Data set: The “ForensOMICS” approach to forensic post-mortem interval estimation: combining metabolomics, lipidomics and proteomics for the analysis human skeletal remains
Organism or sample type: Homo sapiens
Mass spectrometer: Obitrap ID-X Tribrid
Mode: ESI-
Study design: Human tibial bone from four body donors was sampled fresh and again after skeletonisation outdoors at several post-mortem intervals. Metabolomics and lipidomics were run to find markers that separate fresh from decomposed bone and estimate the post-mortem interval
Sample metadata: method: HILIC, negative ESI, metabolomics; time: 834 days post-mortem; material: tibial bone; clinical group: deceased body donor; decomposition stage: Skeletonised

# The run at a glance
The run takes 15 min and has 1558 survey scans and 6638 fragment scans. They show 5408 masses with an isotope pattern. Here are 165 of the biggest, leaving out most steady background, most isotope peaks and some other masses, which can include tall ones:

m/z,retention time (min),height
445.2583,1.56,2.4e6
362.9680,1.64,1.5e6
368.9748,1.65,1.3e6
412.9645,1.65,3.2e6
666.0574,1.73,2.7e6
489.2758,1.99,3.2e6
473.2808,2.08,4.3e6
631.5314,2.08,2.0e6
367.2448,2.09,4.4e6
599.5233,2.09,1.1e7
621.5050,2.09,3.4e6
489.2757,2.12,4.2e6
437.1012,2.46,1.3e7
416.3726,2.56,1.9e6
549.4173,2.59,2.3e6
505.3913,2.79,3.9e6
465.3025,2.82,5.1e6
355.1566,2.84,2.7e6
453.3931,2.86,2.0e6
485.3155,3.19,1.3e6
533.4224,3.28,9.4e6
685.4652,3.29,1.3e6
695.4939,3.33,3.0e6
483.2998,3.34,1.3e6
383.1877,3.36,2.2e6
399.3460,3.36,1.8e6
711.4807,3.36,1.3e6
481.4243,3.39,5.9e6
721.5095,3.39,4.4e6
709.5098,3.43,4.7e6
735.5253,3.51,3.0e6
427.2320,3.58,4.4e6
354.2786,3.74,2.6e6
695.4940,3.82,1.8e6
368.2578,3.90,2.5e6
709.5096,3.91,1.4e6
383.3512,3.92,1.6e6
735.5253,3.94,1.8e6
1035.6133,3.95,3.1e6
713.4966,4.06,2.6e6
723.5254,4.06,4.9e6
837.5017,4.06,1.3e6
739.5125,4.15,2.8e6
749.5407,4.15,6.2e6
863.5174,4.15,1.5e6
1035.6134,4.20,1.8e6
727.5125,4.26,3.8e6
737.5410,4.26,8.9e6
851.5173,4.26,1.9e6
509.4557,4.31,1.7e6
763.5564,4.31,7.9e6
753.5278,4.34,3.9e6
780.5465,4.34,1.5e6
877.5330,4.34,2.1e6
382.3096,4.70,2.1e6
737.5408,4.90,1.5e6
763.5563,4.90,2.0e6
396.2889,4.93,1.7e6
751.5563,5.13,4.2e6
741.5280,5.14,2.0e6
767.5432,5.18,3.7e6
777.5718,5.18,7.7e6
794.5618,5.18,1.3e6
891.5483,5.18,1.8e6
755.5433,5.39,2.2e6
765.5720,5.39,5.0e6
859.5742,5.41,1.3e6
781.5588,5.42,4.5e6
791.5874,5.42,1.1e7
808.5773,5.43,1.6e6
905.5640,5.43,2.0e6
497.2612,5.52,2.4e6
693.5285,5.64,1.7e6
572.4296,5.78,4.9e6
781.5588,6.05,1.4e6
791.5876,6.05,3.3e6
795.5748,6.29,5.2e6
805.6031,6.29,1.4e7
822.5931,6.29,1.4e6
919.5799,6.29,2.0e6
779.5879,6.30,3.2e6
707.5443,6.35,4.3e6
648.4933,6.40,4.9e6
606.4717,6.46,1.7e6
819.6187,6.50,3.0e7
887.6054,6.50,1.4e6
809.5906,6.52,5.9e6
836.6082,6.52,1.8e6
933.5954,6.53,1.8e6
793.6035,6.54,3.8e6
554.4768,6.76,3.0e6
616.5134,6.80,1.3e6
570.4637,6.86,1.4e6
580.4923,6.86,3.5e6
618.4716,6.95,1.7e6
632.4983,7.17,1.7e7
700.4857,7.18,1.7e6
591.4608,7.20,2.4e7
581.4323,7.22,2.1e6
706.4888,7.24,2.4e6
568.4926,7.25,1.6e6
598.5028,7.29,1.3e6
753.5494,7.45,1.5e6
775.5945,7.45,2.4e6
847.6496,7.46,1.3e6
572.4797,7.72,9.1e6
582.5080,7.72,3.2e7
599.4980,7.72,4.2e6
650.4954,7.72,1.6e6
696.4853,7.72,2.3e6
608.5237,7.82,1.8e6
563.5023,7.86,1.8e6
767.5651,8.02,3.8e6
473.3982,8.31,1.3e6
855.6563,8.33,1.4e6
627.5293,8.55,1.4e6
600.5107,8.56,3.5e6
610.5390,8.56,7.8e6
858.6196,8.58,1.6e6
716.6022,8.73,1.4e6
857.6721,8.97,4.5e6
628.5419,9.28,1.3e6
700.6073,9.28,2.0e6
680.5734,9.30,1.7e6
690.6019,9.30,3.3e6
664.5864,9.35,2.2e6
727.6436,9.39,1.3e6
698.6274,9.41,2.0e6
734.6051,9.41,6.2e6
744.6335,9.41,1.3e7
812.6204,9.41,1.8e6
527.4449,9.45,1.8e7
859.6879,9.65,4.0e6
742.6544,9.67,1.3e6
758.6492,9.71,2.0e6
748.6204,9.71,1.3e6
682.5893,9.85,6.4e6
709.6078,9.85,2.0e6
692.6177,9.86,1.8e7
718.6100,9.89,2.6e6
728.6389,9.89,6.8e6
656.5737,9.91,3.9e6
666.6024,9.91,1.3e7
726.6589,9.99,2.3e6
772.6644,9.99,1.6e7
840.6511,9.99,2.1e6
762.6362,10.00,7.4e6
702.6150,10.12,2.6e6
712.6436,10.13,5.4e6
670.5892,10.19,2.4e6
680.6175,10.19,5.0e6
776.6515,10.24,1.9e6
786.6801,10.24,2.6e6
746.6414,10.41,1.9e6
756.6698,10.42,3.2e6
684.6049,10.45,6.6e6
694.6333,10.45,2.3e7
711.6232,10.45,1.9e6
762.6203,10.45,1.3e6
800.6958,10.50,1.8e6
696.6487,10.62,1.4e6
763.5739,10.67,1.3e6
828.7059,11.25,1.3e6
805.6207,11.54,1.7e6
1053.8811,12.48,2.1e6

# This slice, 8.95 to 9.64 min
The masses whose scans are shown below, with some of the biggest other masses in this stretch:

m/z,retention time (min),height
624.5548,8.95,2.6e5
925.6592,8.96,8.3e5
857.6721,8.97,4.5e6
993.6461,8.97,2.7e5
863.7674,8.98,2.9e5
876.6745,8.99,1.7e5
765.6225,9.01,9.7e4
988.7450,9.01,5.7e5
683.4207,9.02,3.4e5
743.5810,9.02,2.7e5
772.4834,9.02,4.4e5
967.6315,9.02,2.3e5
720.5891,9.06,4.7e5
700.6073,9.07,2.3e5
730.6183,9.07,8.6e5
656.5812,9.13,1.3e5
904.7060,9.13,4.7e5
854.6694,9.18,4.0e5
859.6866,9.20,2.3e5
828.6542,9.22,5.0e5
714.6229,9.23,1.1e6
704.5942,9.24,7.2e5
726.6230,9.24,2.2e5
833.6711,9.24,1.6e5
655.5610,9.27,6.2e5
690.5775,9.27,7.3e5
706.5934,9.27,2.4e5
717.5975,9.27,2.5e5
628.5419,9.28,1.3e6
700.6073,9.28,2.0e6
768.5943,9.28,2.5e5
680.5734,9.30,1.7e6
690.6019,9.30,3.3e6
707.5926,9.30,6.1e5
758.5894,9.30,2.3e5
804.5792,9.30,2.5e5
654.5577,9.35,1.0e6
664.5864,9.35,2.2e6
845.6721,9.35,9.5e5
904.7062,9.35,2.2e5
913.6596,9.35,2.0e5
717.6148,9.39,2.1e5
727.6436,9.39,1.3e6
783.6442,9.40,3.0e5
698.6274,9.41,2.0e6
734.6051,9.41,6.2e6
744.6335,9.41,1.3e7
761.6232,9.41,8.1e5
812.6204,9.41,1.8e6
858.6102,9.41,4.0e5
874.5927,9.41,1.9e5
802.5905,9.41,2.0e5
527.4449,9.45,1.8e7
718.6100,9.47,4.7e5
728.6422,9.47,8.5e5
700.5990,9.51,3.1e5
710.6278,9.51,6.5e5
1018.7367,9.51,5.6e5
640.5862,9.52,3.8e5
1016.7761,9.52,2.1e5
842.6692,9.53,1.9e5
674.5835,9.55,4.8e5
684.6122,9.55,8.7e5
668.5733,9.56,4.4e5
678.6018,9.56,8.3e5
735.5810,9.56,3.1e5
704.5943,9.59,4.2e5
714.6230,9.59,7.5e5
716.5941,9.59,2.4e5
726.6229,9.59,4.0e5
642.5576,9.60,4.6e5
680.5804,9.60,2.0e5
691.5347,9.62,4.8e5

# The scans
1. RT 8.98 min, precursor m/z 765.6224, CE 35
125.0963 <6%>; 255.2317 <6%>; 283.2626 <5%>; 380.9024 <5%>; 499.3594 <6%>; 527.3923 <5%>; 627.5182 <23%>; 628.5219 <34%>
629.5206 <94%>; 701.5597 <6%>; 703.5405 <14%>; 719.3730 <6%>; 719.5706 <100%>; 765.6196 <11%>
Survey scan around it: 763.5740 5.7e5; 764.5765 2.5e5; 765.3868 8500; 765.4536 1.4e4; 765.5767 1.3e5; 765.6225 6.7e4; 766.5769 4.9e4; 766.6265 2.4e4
Ion formula probably C46H85O8-. Some main peaks are unassigned, so the spectrum may be mixed. The spectrum may be mixed.

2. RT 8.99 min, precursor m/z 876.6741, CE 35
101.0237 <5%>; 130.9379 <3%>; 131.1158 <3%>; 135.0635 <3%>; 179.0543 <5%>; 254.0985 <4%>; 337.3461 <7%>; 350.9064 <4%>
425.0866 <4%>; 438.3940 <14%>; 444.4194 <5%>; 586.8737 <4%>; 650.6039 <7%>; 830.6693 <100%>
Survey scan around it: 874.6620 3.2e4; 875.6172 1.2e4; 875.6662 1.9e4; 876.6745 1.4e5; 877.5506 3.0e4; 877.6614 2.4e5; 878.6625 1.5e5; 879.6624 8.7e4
The ion is C48H94NO12-. (p = 0.99).
Annotated peaks:
- 830.6693: C47H92NO10- (CH2O2 lost)
- 650.6039: C41H80NO4-
- 444.4194: C30H54NO-
- 438.3940: C27H52NO3-
- 337.3461: C23H45O-
- 179.0543: C6H11O6-
- 101.0237: C4H5O3-

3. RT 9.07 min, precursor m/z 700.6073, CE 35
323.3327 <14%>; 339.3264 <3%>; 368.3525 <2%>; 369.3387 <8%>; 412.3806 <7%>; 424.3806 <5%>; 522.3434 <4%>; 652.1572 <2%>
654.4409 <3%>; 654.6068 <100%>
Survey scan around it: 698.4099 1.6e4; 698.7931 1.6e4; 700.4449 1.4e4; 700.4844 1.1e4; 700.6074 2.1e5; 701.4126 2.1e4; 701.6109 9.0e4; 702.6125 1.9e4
Ion C41H82NO7-, likely [M+HCOO]- of C40H81NO5; structure open. (p = 0.96). Class: Sphingolipids.
Annotated peaks:
- 654.6068: C40H80NO5- (CH2O2 lost)
- 424.3806: C26H50NO3-
- 412.3806: C25H50NO3-
- 323.3327: C22H43O-

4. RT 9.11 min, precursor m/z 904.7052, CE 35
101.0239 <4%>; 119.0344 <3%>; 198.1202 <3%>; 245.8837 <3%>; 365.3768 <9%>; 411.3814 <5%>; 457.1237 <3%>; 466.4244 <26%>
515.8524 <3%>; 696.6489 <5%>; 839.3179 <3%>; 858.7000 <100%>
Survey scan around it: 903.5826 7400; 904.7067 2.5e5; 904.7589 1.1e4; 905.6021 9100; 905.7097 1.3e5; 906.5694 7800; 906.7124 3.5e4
The ion is C50H98NO12-. (p = 1.00).
Annotated peaks:
- 858.7000: C49H96NO10- (CH2O2 lost)
- 696.6489: C43H86NO5-
- 466.4244: C29H56NO3-
- 411.3814: C26H51O3-
- 365.3768: C25H49O-
- 101.0239: C4H5O3-

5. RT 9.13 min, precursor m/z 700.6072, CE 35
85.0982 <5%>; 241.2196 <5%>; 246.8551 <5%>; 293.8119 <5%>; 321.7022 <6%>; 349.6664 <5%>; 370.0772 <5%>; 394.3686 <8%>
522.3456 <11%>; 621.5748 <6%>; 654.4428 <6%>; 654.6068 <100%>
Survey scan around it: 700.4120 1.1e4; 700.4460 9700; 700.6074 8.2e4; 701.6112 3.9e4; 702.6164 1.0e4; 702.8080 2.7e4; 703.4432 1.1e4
Ion C41H82NO7-, likely [M+HCOO]- of C40H81NO5; structure open. (p = 0.92). Class: Sphingolipids.
Annotated peaks:
- 654.6068: C40H80NO5- (CH2O2 lost)
- 621.5748: C40H77O4- (CH5NO3 lost)
- 394.3686: C25H48NO2-

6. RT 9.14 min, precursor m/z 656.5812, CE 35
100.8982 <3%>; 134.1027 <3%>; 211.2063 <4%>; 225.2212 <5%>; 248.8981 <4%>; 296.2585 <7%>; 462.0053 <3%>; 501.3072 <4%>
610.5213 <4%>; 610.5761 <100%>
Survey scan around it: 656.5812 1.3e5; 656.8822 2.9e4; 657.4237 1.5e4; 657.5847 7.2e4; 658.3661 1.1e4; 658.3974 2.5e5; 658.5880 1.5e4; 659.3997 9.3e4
The ion is C39H78NO6-. (p = 0.90). Class: Sphingolipids.
Annotated peaks:
- 610.5761: C38H76NO4- (CH2O2 lost)
- 296.2585: C18H34NO2-
- 225.2212: C15H29O-

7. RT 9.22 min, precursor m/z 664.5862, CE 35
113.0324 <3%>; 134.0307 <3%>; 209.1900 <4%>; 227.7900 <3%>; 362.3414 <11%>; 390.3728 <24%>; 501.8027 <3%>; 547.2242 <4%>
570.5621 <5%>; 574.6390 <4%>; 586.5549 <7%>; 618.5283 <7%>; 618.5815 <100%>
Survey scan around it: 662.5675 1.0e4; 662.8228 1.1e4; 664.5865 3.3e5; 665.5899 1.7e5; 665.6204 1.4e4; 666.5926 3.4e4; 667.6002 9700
The ion is C41H78NO5-. (p = 1.00). Class: Sphingolipids.
Annotated peaks:
- 618.5815: C40H76NO3- (CH2O2 lost)
- 586.5549: C39H72NO2- (C2H6O3 lost)
- 570.5621: C39H72NO- (C2H6O4 lost)
- 390.3728: C26H48NO-
- 362.3414: C24H44NO-

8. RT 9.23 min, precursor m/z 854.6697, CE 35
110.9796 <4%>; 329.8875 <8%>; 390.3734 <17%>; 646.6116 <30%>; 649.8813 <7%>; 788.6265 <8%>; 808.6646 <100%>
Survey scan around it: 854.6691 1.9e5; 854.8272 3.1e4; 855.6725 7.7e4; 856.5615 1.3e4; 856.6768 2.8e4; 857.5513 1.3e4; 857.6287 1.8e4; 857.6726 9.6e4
The ion is C49H92NO10-. (p = 1.00).
Annotated peaks:
- 808.6646: C48H90NO8- (CH2O2 lost)
- 788.6265: C44H86NO10- (C5H6 lost)
- 646.6116: C42H80NO3-
- 390.3734: C26H48NO-

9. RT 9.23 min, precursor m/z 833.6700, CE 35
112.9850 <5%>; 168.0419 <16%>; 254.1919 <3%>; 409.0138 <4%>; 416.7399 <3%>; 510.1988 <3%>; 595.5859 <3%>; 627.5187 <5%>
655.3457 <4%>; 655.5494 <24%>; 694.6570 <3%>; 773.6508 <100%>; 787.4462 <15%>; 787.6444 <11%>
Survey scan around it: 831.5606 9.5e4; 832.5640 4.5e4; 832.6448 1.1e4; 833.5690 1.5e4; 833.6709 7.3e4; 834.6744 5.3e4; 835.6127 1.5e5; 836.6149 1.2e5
[M+HCOO]- of SM 40:0;O2, C45H93N2O6P (rule-based lipid annotation).
Annotated peaks:
- 773.6508: C44H90N2O6P- (C2H4O2 lost)
- 168.0419: C4H11NO4P-

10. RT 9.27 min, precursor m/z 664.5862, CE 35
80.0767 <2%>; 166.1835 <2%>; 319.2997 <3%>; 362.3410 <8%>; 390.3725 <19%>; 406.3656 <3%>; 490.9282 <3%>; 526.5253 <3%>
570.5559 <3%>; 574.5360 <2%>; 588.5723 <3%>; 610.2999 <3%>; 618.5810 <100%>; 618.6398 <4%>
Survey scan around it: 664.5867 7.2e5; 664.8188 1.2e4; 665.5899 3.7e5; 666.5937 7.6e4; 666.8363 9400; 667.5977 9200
The ion is C41H78NO5-. (p = 1.00). Class: Sphingolipids.
Annotated peaks:
- 618.5810: C40H76NO3- (CH2O2 lost)
- 390.3725: C26H48NO-
- 362.3410: C24H44NO-

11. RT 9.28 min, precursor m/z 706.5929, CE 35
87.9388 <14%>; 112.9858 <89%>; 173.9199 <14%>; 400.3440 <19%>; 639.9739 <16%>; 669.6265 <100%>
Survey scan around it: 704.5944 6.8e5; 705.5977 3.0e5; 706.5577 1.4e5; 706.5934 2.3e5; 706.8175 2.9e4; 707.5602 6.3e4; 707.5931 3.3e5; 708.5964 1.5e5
Ion formula probably C41H83ClNO5-. The selected precursor is its M+2 isotope peak.

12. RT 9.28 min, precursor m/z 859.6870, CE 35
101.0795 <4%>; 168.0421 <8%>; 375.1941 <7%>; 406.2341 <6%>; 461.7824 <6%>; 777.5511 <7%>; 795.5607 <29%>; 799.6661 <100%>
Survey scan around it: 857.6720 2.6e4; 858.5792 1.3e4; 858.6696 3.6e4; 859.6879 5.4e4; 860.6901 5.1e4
Fragments are those of a sphingomyelin. Mass fits SM 42:1;O2, C47H95N2O6P, as [M+HCOO]-. Sum composition; the individual chains are not resolved.
Annotated peaks:
- 799.6661: C46H92N2O6P- (C2H4O2 lost)
- 168.0421: C4H11NO4P-

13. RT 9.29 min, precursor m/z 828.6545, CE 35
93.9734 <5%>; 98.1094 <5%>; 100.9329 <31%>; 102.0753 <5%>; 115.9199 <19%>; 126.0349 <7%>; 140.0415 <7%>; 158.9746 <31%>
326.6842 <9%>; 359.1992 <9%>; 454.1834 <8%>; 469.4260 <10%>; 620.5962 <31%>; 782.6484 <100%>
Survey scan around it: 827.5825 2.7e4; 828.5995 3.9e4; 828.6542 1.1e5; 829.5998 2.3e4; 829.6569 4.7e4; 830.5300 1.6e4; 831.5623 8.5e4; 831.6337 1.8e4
The ion is C47H90NO10-. (p = 0.95).
Annotated peaks:
- 782.6484: C46H88NO8- (CH2O2 lost)
- 620.5962: C40H78NO3-
- 469.4260: C29H57O4-
- 359.1992: C25H27O2-

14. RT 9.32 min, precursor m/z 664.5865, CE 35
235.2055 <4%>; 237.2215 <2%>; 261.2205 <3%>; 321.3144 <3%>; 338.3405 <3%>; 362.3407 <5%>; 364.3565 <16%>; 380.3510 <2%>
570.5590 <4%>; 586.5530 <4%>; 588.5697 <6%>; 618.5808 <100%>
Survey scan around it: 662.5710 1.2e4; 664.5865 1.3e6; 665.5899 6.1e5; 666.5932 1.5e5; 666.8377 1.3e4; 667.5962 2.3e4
The ion is C41H78NO5-. (p = 1.00). Class: Fatty Acyls.
Annotated peaks:
- 618.5808: C40H76NO3- (CH2O2 lost)
- 588.5697: C39H74NO2- (C2H4O3 lost)
- 570.5590: C39H72NO- (C2H6O4 lost)
- 364.3565: C24H46NO-
- 362.3407: C24H44NO-
- 235.2055: C16H27O-

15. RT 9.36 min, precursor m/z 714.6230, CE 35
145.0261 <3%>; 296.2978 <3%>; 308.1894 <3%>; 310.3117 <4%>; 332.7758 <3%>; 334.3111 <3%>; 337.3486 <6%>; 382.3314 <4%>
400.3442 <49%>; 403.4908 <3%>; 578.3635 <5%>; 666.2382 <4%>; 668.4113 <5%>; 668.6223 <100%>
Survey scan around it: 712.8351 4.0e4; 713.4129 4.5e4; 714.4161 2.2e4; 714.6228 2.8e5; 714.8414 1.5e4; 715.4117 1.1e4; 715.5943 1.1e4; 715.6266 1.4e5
Ion C42H84NO7-, likely [M+HCOO]- of C41H83NO5; structure open. (p = 0.91). Class: Sphingolipids.
Annotated peaks:
- 668.6223: C41H82NO5- (CH2O2 lost)
- 400.3442: C23H46NO4-
- 337.3486: C23H45O-

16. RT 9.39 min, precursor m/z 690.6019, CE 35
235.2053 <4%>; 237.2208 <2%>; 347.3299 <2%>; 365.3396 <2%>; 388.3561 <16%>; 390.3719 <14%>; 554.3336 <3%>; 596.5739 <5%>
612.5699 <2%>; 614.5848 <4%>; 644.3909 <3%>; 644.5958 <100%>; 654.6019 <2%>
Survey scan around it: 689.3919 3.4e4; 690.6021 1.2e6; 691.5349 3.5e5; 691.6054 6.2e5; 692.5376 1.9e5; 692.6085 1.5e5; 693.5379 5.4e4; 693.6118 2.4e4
The ion is C43H80NO5-. (p = 1.00).
Annotated peaks:
- 644.5958: C42H78NO3- (CH2O2 lost)
- 614.5848: C41H76NO2- (C2H4O3 lost)
- 596.5739: C41H74NO- (C2H6O4 lost)
- 390.3719: C26H48NO-
- 388.3561: C26H46NO-

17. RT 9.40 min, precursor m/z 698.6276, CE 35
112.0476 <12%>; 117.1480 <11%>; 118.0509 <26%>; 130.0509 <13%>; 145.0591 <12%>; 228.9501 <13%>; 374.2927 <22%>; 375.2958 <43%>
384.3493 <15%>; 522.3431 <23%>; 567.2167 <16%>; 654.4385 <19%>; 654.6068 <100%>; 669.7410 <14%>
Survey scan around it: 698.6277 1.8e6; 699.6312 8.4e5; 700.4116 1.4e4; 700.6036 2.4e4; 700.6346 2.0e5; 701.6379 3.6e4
Likely the lipid Cer 42:0;O5 (C42H85NO6, [M-H]-). This ion alone may not settle the call. (p = 0.89).
Annotated peaks:
- 654.6068: C40H80NO5- (C2H4O lost)
- 384.3493: C23H46NO3-
- 374.2927: C20H40NO5-
- 130.0509: C5H8NO3-
- 118.0509: C4H8NO3-

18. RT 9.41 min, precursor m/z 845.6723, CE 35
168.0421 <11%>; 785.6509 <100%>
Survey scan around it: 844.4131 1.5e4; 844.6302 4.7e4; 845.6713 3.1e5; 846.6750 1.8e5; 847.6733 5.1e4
Lipid: SM 41:1;O2 (C46H93N2O6P, [M+HCOO]-). Only the total of carbons and double bonds is known.
Annotated peaks:
- 785.6509: C45H90N2O6P- (C2H4O2 lost)
- 168.0421: C4H11NO4P-

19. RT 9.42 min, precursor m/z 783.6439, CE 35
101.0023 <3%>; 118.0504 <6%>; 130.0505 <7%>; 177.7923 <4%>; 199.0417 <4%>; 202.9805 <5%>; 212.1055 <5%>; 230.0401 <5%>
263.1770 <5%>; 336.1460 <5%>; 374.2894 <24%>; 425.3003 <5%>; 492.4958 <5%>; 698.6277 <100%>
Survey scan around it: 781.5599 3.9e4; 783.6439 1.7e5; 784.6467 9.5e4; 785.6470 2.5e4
No annotation.

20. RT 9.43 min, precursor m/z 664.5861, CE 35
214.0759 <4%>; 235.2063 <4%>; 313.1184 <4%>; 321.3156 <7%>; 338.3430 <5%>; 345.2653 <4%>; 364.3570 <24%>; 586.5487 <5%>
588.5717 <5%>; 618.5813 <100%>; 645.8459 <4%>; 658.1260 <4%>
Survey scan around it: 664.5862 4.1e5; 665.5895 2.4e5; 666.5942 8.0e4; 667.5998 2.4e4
The ion is C41H78NO5-. (p = 1.00). Class: Fatty Acyls.
Annotated peaks:
- 618.5813: C40H76NO3- (CH2O2 lost)
- 588.5717: C39H74NO2- (C2H4O3 lost)
- 364.3570: C24H46NO-
- 338.3430: C22H44NO-
- 321.3156: C22H41O-
- 235.2063: C16H27O-

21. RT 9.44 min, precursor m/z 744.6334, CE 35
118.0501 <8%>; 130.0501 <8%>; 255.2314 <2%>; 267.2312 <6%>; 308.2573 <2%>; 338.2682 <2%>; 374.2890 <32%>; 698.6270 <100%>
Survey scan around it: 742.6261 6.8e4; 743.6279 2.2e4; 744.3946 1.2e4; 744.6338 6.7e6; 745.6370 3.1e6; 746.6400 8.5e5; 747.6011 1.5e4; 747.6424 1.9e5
Comes out with scan 17, and the two masses fit one molecule, C42H85NO6, as [M-H]- there and [M+HCOO]- here. So this ion is probably C43H86NO8-.
Annotated peaks:
- 698.6270: C42H84NO6- (CH2O2 lost)
- 374.2890: C20H40NO5-
- 267.2312: C17H31O2-
- 130.0501: C5H8NO3-
- 118.0501: C4H8NO3-

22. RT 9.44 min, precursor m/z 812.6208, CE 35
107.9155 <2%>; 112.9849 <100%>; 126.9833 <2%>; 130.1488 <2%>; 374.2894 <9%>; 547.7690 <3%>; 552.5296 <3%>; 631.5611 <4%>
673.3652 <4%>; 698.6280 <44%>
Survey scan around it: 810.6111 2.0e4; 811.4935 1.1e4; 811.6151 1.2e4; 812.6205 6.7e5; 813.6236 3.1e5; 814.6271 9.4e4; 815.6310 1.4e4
Comes out with scan 17, and together they fit one molecule, C42H85NO6, as [M-H]- there and [M+CF3COO]- here. From this scan alone: The ion is C44H87NNaO10-. This ion alone may not settle the call. (p = 0.94).
Annotated peaks:
- 698.6280: C42H84NO6- (C2H3NaO4 lost)
- 374.2894: C20H40NO5-
- 112.9849: C2H2NaO4-

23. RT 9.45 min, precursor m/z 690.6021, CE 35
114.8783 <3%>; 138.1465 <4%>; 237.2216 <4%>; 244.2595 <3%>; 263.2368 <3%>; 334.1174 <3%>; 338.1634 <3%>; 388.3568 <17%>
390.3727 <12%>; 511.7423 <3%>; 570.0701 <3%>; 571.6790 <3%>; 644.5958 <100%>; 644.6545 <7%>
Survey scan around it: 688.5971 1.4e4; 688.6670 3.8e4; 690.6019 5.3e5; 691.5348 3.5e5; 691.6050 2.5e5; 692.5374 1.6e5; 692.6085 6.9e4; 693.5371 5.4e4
The ion is C43H80NO5-. (p = 1.00).
Annotated peaks:
- 644.5958: C42H78NO3- (CH2O2 lost)
- 390.3727: C26H48NO-
- 388.3568: C26H46NO-
- 237.2216: C16H29O-

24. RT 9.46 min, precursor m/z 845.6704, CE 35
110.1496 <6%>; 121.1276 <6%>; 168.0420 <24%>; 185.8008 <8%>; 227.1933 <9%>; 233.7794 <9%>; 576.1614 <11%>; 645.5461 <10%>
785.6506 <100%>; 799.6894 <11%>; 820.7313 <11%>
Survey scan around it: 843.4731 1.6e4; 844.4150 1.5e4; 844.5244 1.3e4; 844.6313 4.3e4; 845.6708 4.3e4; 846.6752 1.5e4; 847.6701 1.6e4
sphingomyelin; SM 41:1;O2; C46H93N2O6P; [M+HCOO]-. Only the total of carbons and double bonds is known.
Annotated peaks:
- 785.6506: C45H90N2O6P- (C2H4O2 lost)
- 168.0420: C4H11NO4P-

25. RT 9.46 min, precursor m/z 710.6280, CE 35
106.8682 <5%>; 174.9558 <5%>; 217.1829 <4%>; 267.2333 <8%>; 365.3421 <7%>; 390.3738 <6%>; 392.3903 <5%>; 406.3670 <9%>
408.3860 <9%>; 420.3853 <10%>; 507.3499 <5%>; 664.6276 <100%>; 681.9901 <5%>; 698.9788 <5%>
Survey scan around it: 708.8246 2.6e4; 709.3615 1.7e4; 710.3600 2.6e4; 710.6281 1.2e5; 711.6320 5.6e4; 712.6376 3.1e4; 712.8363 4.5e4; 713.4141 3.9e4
The ion is C43H84NO6-. (p = 1.00). Class: Sphingolipids.
Annotated peaks:
- 664.6276: C42H82NO4- (CH2O2 lost)
- 420.3853: C27H50NO2-
- 408.3860: C26H50NO2-
- 406.3670: C26H48NO2-
- 392.3903: C26H50NO-
- 390.3738: C26H48NO-
- 365.3421: C24H45O2-
- 267.2333: C17H31O2-

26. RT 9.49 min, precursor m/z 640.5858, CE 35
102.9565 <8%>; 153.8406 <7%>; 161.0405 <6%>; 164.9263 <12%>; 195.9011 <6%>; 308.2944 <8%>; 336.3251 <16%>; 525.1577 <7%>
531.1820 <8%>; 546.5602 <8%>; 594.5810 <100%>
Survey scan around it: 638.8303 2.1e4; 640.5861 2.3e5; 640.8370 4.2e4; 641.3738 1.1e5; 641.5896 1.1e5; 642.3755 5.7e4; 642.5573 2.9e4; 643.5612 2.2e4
The ion is C39H78NO5-. (p = 1.00). Class: Sphingolipids.
Annotated peaks:
- 594.5810: C38H76NO3- (CH2O2 lost)
- 546.5602: C37H72NO- (C2H6O4 lost)
- 336.3251: C22H42NO-
- 308.2944: C20H38NO-

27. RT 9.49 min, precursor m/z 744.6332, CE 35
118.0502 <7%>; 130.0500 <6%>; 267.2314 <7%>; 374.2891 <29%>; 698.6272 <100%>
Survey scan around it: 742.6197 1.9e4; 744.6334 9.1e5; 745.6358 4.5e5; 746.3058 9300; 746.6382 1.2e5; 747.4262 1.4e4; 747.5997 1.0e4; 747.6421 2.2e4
Appears at about the same time as scan 17, and together they fit one molecule, C42H85NO6, as [M-H]- there and [M+HCOO]- here. So this ion is probably C43H86NO8-.
Annotated peaks:
- 698.6272: C42H84NO6- (CH2O2 lost)
- 374.2891: C20H40NO5-
- 267.2314: C17H31O2-
- 130.0500: C5H8NO3-
- 118.0502: C4H8NO3-

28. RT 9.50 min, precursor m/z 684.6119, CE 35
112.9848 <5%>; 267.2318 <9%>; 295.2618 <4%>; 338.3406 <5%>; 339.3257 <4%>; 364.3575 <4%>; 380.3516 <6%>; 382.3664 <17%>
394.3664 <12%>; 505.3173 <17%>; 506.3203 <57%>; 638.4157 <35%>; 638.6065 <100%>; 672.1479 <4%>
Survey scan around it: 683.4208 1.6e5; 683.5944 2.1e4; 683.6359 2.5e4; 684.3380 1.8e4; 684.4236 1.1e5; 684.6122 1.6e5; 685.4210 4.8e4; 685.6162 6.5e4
The ion is C41H82NO6-. (p = 1.00). Class: Sphingolipids.
Annotated peaks:
- 638.6065: C40H80NO4- (CH2O2 lost)
- 394.3664: C25H48NO2-
- 382.3664: C24H48NO2-
- 380.3516: C24H46NO2-
- 364.3575: C24H46NO-
- 339.3257: C22H43O2-
- 338.3406: C22H44NO-
- 267.2318: C17H31O2-

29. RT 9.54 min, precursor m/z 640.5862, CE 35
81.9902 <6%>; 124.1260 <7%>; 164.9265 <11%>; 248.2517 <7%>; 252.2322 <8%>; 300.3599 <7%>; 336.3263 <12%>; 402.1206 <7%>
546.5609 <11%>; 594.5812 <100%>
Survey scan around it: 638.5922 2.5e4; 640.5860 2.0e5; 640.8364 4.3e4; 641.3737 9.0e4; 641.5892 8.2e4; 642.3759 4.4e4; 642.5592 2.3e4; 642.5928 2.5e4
The ion is C39H78NO5-. (p = 1.00). Class: Sphingolipids.
Annotated peaks:
- 594.5812: C38H76NO3- (CH2O2 lost)
- 546.5609: C37H72NO- (C2H6O4 lost)
- 336.3263: C22H42NO-
- 252.2322: C16H30NO-

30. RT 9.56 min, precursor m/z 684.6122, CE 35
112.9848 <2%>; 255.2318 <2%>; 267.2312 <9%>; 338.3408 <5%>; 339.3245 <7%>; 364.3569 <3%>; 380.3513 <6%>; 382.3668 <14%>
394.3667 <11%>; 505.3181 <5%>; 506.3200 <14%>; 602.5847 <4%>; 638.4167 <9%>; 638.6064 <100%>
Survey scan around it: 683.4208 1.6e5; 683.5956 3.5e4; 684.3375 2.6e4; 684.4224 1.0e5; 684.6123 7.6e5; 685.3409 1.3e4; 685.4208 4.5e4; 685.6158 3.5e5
The ion is C41H82NO6-. (p = 1.00). Class: Sphingolipids.
Annotated peaks:
- 638.6064: C40H80NO4- (CH2O2 lost)
- 602.5847: C40H76NO2-
- 394.3667: C25H48NO2-
- 382.3668: C24H48NO2-
- 380.3513: C24H46NO2-
- 339.3245: C22H43O2-
- 338.3408: C22H44NO-
- 267.2312: C17H31O2-

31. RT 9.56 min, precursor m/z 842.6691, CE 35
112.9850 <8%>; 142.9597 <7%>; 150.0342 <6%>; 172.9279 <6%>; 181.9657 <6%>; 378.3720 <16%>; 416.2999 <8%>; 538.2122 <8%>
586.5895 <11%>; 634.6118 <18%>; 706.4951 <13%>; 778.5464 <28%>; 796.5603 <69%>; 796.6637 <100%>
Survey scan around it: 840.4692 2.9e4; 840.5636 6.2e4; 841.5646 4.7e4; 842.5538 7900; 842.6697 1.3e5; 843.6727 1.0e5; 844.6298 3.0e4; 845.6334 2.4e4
The ion is C48H92NO10-. (p = 0.99).
Annotated peaks:
- 796.6637: C47H90NO8- (CH2O2 lost)
- 634.6118: C41H80NO3-
- 586.5895: C40H76NO-
- 416.2999: C22H42NO6-
- 378.3720: C25H48NO-

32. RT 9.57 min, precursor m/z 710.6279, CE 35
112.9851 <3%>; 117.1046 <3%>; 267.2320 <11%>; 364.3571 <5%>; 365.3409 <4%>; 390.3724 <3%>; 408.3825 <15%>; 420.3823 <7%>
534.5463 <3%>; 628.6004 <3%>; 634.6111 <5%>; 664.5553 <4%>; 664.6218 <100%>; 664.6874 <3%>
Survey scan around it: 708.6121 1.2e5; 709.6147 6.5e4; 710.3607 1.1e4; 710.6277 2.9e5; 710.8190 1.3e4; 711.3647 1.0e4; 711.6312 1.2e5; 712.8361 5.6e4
The ion is C43H84NO6-. (p = 1.00). Class: Sphingolipids.
Annotated peaks:
- 664.6218: C42H82NO4- (CH2O2 lost)
- 634.6111: C41H80NO3- (C2H4O3 lost)
- 420.3823: C27H50NO2-
- 408.3825: C26H50NO2-
- 364.3571: C24H46NO-
- 267.2320: C17H31O2-

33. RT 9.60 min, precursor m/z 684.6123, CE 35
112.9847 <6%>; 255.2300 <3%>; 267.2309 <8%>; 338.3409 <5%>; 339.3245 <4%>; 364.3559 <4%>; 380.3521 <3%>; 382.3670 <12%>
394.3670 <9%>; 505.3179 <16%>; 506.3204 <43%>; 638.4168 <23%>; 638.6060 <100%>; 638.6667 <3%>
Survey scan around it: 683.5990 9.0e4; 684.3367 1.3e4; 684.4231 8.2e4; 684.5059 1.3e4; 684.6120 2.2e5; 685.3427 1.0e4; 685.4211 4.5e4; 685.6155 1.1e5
The ion is C41H82NO6-. (p = 1.00). Class: Sphingolipids.
Annotated peaks:
- 638.6060: C40H80NO4- (CH2O2 lost)
- 394.3670: C25H48NO2-
- 382.3670: C24H48NO2-
- 338.3409: C22H44NO-
- 267.2309: C17H31O2-

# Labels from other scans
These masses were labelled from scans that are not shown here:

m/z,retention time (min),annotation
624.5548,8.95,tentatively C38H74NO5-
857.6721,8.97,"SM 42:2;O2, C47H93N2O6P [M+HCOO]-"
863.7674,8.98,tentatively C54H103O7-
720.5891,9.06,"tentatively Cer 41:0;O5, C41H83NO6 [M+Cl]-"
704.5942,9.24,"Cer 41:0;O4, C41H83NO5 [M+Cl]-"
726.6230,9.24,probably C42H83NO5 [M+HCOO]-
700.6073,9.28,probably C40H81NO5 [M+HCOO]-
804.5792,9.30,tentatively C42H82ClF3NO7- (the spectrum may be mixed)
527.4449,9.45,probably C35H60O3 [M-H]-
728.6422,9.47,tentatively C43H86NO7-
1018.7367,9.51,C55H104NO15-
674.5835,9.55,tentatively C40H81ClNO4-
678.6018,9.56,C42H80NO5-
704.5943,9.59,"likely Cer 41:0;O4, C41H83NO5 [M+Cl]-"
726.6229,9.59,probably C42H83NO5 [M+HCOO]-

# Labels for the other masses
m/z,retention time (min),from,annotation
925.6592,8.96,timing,probably [M+HCOO+HCOONa]- of the molecule that gives 857.6721 (SM 42:2;O2)
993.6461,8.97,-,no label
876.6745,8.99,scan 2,C48H94NO12-
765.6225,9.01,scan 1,tentatively C46H85O8- (the spectrum may be mixed)
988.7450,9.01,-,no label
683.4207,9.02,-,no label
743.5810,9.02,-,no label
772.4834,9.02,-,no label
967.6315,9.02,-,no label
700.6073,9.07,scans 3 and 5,probably C40H81NO5 [M+HCOO]-
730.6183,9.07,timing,probably [M+HCOO]- of the molecule that gives 720.5891 (tentatively Cer 41:0;O5)
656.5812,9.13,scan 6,C39H78NO6-
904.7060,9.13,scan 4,C50H98NO12-
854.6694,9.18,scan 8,C49H92NO10-
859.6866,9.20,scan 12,"SM 42:1;O2, C47H95N2O6P [M+HCOO]-"
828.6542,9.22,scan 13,C47H90NO10-
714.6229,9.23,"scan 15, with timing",probably [M+HCOO]- of the molecule that gives 704.5942 (Cer 41:0;O4)
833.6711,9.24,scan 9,"SM 40:0;O2, C45H93N2O6P [M+HCOO]-"
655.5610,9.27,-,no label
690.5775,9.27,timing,probably [M+Cl]- of the molecule that gives 700.6073 (C40H81NO5)
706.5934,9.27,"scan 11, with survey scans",probably an isotope peak of 704.5942
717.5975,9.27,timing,probably [M+NO3]- of the molecule that gives 700.6073 (C40H81NO5)
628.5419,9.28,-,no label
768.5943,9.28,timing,probably [M+HCOO+HCOONa]- of the molecule that gives 700.6073 (C40H81NO5)
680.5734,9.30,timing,probably [M+Cl]- of the molecule that gives 690.6019 (C42H79NO3)
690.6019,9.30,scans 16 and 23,"C43H80NO5-, which with 680.5734, 707.5926 and 758.5894 fits [M+HCOO]- of C42H79NO3"
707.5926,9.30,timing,probably [M+NO3]- of the molecule that gives 690.6019 (C42H79NO3)
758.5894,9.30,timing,probably [M+HCOO+HCOONa]- of the molecule that gives 690.6019 (C42H79NO3)
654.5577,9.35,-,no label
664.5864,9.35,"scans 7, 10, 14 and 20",C41H78NO5-
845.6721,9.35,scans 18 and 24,"SM 41:1;O2, C46H93N2O6P [M+HCOO]-"
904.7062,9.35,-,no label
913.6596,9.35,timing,probably [M+HCOO+HCOONa]- of the molecule that gives 845.6721 (SM 41:1;O2)
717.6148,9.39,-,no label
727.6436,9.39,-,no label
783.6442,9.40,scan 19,no label
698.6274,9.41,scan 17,"likely Cer 42:0;O5, C42H85NO6 [M-H]-"
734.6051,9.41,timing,probably [M+Cl]- of the molecule that gives 698.6274 (likely Cer 42:0;O5)
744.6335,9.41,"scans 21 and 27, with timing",probably [M+HCOO]- of the molecule that gives 698.6274 (likely Cer 42:0;O5)
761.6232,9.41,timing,probably [M+NO3]- of the molecule that gives 698.6274 (likely Cer 42:0;O5)
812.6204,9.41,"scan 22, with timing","probably C44H87NNaO10-, though it may just be [M+CF3COO]- of the molecule that gives 698.6274 (likely Cer 42:0;O5)"
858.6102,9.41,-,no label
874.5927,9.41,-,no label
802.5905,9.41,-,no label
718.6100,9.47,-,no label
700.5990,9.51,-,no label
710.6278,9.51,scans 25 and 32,C43H84NO6-
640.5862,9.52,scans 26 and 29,C39H78NO5-
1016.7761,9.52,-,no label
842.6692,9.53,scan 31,C48H92NO10-
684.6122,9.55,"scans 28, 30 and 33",C41H82NO6-
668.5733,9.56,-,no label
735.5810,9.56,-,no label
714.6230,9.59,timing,probably [M+HCOO]- of the molecule that gives 704.5943 (likely Cer 41:0;O4)
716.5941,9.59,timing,probably [M+Cl]- of the molecule that gives 726.6229 (C42H83NO5)
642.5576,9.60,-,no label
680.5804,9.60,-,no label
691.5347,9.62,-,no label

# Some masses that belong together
- At 8.97 min, 2 masses probably come from one molecule, SM 42:2;O2 (C47H93N2O6P): 857.6721 [M+HCOO]- and 925.6592 [M+HCOO+HCOONa]-.
- At 9.06 min, 2 masses probably come from one molecule, tentatively Cer 41:0;O5 (C41H83NO6): 720.5891 [M+Cl]- and 730.6183 [M+HCOO]-.
- At 9.24 min, 2 masses probably come from one molecule, Cer 41:0;O4 (C41H83NO5): 704.5942 [M+Cl]- and 714.6229 [M+HCOO]-.
- At 9.28 min, 4 masses probably come from one molecule, C40H81NO5: 700.6073 [M+HCOO]-, 690.5775 [M+Cl]-, 717.5975 [M+NO3]- and 768.5943 [M+HCOO+HCOONa]-.
- At 9.30 min, 4 masses probably come from one molecule, C42H79NO3: 690.6019 [M+HCOO]-, 680.5734 [M+Cl]-, 707.5926 [M+NO3]- and 758.5894 [M+HCOO+HCOONa]-.
- At 9.35 min, 2 masses probably come from one molecule, SM 41:1;O2 (C46H93N2O6P): 845.6721 [M+HCOO]- and 913.6596 [M+HCOO+HCOONa]-.
- At 9.41 min, 4 masses probably come from one molecule, likely Cer 42:0;O5 (C42H85NO6): 698.6274 [M-H]-, 744.6335 [M+HCOO]-, 734.6051 [M+Cl]- and 761.6232 [M+NO3]-.
- At 9.59 min, 2 masses probably come from one molecule, likely Cer 41:0;O4 (C41H83NO5): 704.5943 [M+Cl]- and 714.6230 [M+HCOO]-.
- At 9.59 min, 2 masses probably come from one molecule, C42H83NO5: 726.6229 [M+HCOO]- and 716.5941 [M+Cl]-.